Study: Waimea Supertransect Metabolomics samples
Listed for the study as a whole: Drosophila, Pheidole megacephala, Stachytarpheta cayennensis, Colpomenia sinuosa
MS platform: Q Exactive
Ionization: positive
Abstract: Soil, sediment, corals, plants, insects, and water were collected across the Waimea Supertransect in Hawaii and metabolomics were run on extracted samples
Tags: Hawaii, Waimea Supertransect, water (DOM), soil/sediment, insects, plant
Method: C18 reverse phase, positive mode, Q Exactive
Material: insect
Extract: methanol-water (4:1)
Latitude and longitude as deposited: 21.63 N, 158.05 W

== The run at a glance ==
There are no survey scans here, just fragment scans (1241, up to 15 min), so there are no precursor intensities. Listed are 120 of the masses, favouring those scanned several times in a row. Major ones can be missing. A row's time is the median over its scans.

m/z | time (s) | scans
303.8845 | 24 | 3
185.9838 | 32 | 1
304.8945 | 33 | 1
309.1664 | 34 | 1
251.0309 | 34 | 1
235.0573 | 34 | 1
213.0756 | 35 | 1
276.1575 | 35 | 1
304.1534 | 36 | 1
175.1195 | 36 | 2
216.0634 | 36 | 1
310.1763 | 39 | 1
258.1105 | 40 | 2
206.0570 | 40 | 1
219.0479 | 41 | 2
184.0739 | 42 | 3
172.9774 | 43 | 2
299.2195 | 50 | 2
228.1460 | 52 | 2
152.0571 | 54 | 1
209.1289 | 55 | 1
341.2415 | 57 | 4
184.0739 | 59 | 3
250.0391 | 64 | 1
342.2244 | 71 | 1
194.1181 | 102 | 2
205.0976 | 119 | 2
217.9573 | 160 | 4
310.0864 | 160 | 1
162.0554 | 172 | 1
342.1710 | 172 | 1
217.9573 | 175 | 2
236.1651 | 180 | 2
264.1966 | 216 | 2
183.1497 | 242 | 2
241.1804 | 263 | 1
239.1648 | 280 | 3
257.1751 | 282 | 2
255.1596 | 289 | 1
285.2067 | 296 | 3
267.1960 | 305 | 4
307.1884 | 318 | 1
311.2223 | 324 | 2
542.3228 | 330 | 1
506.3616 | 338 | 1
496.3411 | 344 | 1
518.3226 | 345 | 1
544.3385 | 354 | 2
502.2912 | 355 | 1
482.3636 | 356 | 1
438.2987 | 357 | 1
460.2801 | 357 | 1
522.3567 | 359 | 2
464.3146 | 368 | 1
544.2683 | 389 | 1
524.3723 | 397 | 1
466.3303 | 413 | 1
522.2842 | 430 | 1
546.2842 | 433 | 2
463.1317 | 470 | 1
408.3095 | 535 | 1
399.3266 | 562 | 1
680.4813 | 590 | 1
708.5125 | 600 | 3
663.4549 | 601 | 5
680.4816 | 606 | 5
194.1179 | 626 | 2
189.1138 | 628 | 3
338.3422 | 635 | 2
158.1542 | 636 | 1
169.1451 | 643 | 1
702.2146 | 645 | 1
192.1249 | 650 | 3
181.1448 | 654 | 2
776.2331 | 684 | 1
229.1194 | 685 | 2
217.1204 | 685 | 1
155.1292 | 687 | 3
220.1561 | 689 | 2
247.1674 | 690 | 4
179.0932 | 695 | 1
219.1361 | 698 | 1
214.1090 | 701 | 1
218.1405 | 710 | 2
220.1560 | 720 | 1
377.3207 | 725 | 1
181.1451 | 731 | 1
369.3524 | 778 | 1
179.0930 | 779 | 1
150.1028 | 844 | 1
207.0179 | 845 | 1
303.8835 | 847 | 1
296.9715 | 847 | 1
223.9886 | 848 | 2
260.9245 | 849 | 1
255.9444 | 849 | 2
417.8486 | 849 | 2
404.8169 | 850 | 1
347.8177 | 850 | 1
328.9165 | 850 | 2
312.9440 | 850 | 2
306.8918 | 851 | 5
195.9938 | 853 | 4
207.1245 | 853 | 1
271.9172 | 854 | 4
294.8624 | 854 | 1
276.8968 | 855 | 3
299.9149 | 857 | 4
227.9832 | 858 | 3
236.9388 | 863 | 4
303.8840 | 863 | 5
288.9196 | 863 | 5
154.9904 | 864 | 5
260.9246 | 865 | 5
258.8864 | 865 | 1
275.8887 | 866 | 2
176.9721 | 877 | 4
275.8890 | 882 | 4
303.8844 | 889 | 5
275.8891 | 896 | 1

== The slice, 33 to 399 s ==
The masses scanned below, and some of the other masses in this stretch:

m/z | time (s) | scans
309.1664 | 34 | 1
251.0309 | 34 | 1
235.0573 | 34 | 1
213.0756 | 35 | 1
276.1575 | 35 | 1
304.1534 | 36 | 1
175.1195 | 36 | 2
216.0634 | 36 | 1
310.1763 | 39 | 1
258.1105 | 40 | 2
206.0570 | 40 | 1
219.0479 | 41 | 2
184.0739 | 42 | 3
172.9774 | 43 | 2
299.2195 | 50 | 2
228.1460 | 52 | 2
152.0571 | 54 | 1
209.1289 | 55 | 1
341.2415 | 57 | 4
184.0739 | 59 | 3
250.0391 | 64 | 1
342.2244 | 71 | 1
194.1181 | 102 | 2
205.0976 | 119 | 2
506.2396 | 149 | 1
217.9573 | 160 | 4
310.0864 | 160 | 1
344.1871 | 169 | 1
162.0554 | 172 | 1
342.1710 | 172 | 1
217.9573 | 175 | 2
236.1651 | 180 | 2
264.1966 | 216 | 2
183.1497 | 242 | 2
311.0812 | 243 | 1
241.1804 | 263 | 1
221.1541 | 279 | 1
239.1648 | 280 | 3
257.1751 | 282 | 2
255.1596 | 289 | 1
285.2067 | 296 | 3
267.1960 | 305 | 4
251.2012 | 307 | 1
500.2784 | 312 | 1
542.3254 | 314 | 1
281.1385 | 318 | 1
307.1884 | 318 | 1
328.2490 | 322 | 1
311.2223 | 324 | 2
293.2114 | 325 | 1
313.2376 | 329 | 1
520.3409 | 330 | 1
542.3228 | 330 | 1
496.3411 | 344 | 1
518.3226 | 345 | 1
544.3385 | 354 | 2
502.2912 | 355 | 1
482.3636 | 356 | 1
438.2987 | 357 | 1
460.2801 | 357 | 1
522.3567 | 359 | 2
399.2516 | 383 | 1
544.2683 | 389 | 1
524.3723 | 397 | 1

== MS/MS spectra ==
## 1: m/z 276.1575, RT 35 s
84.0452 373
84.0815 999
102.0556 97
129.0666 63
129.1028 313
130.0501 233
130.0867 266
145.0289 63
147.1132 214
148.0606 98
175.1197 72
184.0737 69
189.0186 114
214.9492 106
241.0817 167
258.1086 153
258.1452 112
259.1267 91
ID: By mass alone: 130.0867 C6H12NO2+, 130.0501 C5H8NO3+, 129.1028 C6H13N2O+, 84.0815 C5H10N+, 84.0452 C4H6NO+.

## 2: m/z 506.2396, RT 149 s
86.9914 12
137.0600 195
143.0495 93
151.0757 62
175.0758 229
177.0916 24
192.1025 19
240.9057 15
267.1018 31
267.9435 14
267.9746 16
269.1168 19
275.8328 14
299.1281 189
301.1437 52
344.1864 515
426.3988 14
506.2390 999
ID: Mass differences fit C6H10O5 to 344.1864. Assigned ions: 344.1864 C20H26NO4+, 299.1281 C18H19O4+, 175.0758 C11H11O2+, 151.0757 C9H11O2+, 143.0495 C10H7O+, 137.0600 C8H9O2+. Best ion formula, uncertain: C26H36NO9+.

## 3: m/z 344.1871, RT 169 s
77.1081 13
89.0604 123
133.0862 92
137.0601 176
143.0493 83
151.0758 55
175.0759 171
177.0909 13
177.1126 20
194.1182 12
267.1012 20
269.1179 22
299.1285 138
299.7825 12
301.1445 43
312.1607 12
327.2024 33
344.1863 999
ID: Assigned ions: 301.1445 C18H21O4+, 299.1285 C18H19O4+, 175.0759 C11H11O2+, 151.0758 C9H11O2+, 143.0493 C10H7O+, 137.0601 C8H9O2+. Ion C20H26NO4+, likely [M]+ of C20H26NO4; structure open. Likely class: Isoquinolines and derivatives.
Structure candidates for C20H26NO4 [M]+, most likely first: COc1cc(CC2c3cc(O)c(OC)cc3CC[N+]2(C)C)ccc1O: 0.06; Tembetarine, COc1ccc(CC2c3cc(O)c(OC)cc3CC[N+]2(C)C)cc1O: 0.05; COc1ccc(CC2c3cc(OC)c(O)cc3CC[N+]2(C)C)cc1O: 0.04; not listed: 0.85

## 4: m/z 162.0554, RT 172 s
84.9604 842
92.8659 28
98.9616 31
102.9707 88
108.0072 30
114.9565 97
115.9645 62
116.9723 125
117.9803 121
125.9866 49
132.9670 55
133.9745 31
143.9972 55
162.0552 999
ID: Reads as calcium adduct ion (CaC3H12N3O2+).

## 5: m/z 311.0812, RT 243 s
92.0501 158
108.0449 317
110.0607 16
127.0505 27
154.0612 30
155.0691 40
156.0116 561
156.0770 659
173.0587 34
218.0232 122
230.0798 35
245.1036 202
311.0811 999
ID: Assigned product ions: 156.0770 C6H10N3O2+, 156.0116 C6H6NO2S+, 108.0449 C6H6NO+. Neutral formula C12H14N4O4S ([M+H]+); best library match Sulfadimethoxine, SMILES Nc1ccc(S(=O)(=O)Nc2cc(OC)nc(OC)n2)cc1.

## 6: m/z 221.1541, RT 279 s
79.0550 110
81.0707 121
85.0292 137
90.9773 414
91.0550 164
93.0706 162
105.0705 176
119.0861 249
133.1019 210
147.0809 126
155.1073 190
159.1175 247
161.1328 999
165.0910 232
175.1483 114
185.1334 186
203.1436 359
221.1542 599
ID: Composition C14H21O2+; not identified further.

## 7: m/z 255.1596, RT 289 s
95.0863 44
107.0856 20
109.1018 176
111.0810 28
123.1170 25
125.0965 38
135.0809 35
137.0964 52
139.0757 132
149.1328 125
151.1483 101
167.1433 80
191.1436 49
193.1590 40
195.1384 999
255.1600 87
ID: Peaks explained: 195.1384 C12H19O2+, 139.0757 C8H11O2+, 109.1018 C8H13+. Composition C14H23O4+; not identified further.

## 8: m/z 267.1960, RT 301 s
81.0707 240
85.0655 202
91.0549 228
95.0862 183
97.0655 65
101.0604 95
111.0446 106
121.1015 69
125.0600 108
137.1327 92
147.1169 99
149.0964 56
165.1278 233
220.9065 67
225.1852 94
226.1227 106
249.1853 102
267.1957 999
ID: Assigned ions: 165.1278 C11H17O+, 125.0600 C7H9O2+, 95.0862 C7H11+, 91.0549 C7H7+, 85.0655 C5H9O+, 81.0707 C6H9+. Composition C16H27O3+; not identified further.

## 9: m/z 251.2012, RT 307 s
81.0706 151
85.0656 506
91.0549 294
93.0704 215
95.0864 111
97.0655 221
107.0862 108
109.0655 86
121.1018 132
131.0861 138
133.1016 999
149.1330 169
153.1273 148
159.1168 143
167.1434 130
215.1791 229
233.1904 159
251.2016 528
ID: Fragment formulas: 133.1016 C10H13+, 85.0656 C5H9O+. Composition C16H27O2+; not identified further.

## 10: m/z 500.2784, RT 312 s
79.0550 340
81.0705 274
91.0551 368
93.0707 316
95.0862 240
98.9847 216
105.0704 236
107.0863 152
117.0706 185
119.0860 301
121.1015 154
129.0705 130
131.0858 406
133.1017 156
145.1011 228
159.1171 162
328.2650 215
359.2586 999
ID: Fragment formulas: 359.2586 C23H35O3+, 131.0858 C10H11+, 91.0551 C7H7+. Lipid: LPE 20:5 (C25H42NO7P, [M+H]+).

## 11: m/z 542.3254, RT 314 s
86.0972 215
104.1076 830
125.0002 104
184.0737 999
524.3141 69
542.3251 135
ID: Assigned product ions: 184.0737 C5H15NO4P+, 104.1076 C5H14NO+, 86.0972 C5H12N+. LPC 20:5, C28H48NO7P, [M+H]+; lysophosphatidylcholine by its class-specific fragments. The chain is known only by its carbons and double bonds.

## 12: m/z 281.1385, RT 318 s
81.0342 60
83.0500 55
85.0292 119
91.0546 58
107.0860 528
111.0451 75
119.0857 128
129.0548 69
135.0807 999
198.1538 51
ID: Assigned ions: 135.0807 C9H11O+, 107.0860 C8H11+. Composition C15H21O5+; not identified further.
Structure candidates for C15H22O6 [M+H-H2O]+, most likely first: Cc1ccc(C2OC(CO)C(O)C(C(O)CO)O2)cc1C: 0.09; Cc1ccc(C2OCC(O)C(C(O)C(O)CO)O2)c(C)c1: 0.05; not listed: 0.86

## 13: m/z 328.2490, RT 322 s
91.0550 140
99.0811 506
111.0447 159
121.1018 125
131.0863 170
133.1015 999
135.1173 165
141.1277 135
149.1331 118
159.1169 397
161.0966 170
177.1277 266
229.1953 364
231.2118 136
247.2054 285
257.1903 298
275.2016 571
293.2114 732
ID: Mass differences fit H2O + NH3 to 293.2114. Ion C18H34NO4+, likely [M+NH4]+ of C18H30O4; structure open.

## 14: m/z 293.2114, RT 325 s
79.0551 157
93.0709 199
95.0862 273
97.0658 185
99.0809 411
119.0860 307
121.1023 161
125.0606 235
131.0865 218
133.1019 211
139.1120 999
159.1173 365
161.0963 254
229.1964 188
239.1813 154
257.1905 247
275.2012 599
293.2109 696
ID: Elutes with scan 13, and together they fit one molecule, C18H30O4, as [M+NH4]+ there and [M+H-H2O]+ here. The ion is then C18H29O3+.

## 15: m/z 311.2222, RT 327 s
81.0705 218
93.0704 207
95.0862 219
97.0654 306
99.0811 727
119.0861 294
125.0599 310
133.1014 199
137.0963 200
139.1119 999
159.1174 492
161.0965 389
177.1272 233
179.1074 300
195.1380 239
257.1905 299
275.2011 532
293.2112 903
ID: Appears at about the same time as scan 13, and the two masses fit one molecule, C18H30O4, as [M+NH4]+ there and [M+H]+ here. That would make the ion C18H31O4+.

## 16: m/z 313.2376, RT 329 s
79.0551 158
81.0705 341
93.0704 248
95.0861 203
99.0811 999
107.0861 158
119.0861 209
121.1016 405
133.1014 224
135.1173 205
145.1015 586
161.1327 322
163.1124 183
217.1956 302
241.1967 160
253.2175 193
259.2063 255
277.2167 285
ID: Peaks explained: 145.1015 C11H13+, 121.1016 C9H13+, 99.0811 C6H11O+. Composition C18H33O4+; not identified further.

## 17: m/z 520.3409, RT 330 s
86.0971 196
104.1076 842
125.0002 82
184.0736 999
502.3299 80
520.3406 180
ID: Level 3: LPC 18:2 | C26H50NO7P | [M+H]+.

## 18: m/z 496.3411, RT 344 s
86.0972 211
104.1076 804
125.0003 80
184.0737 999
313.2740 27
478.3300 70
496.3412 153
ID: Fragments: 184.0737 C5H15NO4P+, 125.0003 C2H6O4P+, 104.1076 C5H14NO+, 86.0972 C5H12N+. Fragments are those of a lysophosphatidylcholine. Mass fits LPC 16:0, C24H50NO7P, as [M+H]+.

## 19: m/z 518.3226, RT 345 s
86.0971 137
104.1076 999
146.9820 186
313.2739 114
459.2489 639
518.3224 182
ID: Elutes with scan 18, and together they fit one molecule, C24H50NO7P, as [M+H]+ there and [M+Na]+ here. Assigned ions: 459.2489 C21H41NaO7P+, 146.9820 C2H5NaO4P+, 104.1076 C5H14NO+. C24H50NO7P, seen as [M+Na]+: LPC 16:0. Belongs to lysophosphatidylcholine.

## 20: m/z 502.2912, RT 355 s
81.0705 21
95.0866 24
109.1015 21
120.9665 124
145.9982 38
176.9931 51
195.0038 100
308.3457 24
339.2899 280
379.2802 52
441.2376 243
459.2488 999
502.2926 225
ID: Fragment formulas: 459.2488 C21H41NaO7P+, 339.2899 C21H39O3+, 195.0038 C3H9NaO6P+. [M+Na]+ of LPE 18:1, C23H46NO7P; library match, given at the level the spectrum supports. Class: lysophosphatidylethanolamine.

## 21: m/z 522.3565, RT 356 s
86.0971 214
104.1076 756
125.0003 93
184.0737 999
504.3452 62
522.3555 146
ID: Assigned ions: 184.0737 C5H15NO4P+, 104.1076 C5H14NO+, 86.0971 C5H12N+. Fragments are those of a lysophosphatidylcholine. Mass fits LPC 18:1, C26H52NO7P, as [M+H]+.

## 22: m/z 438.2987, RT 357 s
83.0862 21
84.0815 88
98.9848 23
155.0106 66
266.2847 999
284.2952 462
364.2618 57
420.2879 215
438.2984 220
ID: The precursor loses H2O (water) to 420.2879, C3H6O2 (methyl acetate or propionic acid) to 364.2618. LPE O-16:1, C21H44NO6P, [M+H]+ (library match). (ether lysophosphatidylethanolamine)

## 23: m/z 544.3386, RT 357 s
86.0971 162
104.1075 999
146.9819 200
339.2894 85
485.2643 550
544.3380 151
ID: Elutes with scan 21, and together they fit one molecule, C26H52NO7P, as [M+H]+ there and [M+Na]+ here. Losses: C3H9N (trimethylamine) to 485.2643. Marker ions: 104.1075 choline. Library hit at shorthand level: LPC 18:1 | C26H52NO7P | [M+Na]+.

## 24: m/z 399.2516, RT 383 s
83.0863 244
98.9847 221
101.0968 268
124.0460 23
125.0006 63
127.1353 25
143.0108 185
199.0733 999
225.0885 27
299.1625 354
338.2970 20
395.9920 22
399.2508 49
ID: Assigned ions: 299.1625 C12H28O6P+, 199.0733 C6H16O5P+. Putatively Tri(butoxyethyl)phosphate (C18H39O7P, [M+H]+): CCCCOCCOP(=O)(OCCOCCCC)OCCOCCCC. Compound class: Organic phosphoric acids and derivatives.

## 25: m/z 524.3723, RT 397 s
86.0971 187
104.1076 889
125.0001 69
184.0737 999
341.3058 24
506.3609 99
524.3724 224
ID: Assigned ions: 184.0737 C5H15NO4P+, 104.1076 C5H14NO+, 86.0971 C5H12N+. Fragments are those of a lysophosphatidylcholine. Mass fits LPC 18:0, C26H54NO7P, as [M+H]+.

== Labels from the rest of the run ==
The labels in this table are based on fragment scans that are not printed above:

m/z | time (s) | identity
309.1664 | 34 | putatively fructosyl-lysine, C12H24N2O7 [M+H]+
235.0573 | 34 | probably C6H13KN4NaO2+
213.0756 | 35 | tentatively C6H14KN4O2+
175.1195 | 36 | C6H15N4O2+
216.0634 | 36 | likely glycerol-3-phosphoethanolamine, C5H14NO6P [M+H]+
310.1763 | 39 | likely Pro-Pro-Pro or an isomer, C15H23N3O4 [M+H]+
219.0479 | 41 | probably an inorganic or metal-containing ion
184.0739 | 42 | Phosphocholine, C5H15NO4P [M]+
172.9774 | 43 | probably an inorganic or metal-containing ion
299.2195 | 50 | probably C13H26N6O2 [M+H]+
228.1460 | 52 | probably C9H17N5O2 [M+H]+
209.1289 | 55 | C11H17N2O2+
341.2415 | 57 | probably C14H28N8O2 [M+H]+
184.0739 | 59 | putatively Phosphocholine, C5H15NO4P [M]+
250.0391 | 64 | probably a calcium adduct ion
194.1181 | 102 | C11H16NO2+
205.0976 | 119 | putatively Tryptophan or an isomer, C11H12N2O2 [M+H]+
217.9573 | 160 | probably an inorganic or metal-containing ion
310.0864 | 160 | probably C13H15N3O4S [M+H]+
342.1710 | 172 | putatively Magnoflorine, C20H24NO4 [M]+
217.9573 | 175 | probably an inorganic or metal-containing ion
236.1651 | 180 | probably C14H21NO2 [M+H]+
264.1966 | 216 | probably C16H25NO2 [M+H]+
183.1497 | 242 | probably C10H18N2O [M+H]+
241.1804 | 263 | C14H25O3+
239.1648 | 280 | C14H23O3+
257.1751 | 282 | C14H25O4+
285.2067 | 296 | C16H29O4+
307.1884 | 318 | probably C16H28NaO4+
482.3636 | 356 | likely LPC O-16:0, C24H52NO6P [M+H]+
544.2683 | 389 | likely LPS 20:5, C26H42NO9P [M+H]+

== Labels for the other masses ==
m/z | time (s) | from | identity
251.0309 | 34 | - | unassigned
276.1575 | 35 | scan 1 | unassigned
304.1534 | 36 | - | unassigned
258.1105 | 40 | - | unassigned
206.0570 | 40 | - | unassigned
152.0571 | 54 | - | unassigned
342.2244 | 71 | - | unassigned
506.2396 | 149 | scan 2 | tentatively C26H36NO9+
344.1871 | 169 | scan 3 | probably C20H26NO4 [M]+
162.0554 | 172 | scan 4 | probably a calcium adduct ion
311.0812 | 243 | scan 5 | putatively Sulfadimethoxine, C12H14N4O4S [M+H]+, often an added standard
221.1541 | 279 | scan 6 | C14H21O2+
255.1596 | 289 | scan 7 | C14H23O4+
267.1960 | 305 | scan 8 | C16H27O3+
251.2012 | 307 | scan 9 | C16H27O2+
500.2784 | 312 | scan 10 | LPE 20:5, C25H42NO7P [M+H]+
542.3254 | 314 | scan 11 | LPC 20:5, C28H48NO7P [M+H]+
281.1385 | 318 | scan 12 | C15H21O5+
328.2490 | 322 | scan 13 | probably C18H30O4 [M+NH4]+
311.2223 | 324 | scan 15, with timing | probably [M+H]+ of the molecule that gives 328.2490 (C18H30O4)
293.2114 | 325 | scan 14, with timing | probably [M+H-H2O]+ of the molecule that gives 328.2490 (C18H30O4)
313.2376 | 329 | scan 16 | C18H33O4+
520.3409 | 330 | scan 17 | LPC 18:2, C26H50NO7P [M+H]+
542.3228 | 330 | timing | probably [M+Na]+ of the molecule that gives 520.3409 (LPC 18:2)
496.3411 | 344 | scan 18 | LPC 16:0, C24H50NO7P [M+H]+
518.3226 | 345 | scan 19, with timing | probably [M+Na]+ of the molecule that gives 496.3411 (LPC 16:0)
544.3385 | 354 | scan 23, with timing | probably [M+Na]+ of the molecule that gives 522.3567 (LPC 18:1)
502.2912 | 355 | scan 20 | putatively LPE 18:1, C23H46NO7P [M+Na]+
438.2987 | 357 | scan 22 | putatively LPE O-16:1, C21H44NO6P [M+H]+
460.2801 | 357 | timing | probably [M+Na]+ of the molecule that gives 438.2987 (putatively LPE O-16:1)
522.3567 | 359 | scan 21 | LPC 18:1, C26H52NO7P [M+H]+
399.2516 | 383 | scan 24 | putatively Tri(butoxyethyl)phosphate, C18H39O7P [M+H]+, usually a lab contaminant
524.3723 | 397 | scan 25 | LPC 18:0, C26H54NO7P [M+H]+

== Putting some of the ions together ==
- At 322 s, 3 masses probably come from one molecule, C18H30O4: 328.2490 [M+NH4]+, 311.2223 [M+H]+ and 293.2114 [M+H-H2O]+.
- At 330 s, 2 masses probably come from one molecule, LPC 18:2 (C26H50NO7P): 520.3409 [M+H]+ and 542.3228 [M+Na]+.
- At 344 s, 2 masses probably come from one molecule, LPC 16:0 (C24H50NO7P): 496.3411 [M+H]+ and 518.3226 [M+Na]+.
- At 357 s, 2 masses probably come from one molecule, putatively LPE O-16:1 (C21H44NO6P): 438.2987 [M+H]+ and 460.2801 [M+Na]+.
- At 359 s, 2 masses probably come from one molecule, LPC 18:1 (C26H52NO7P): 522.3567 [M+H]+ and 544.3385 [M+Na]+.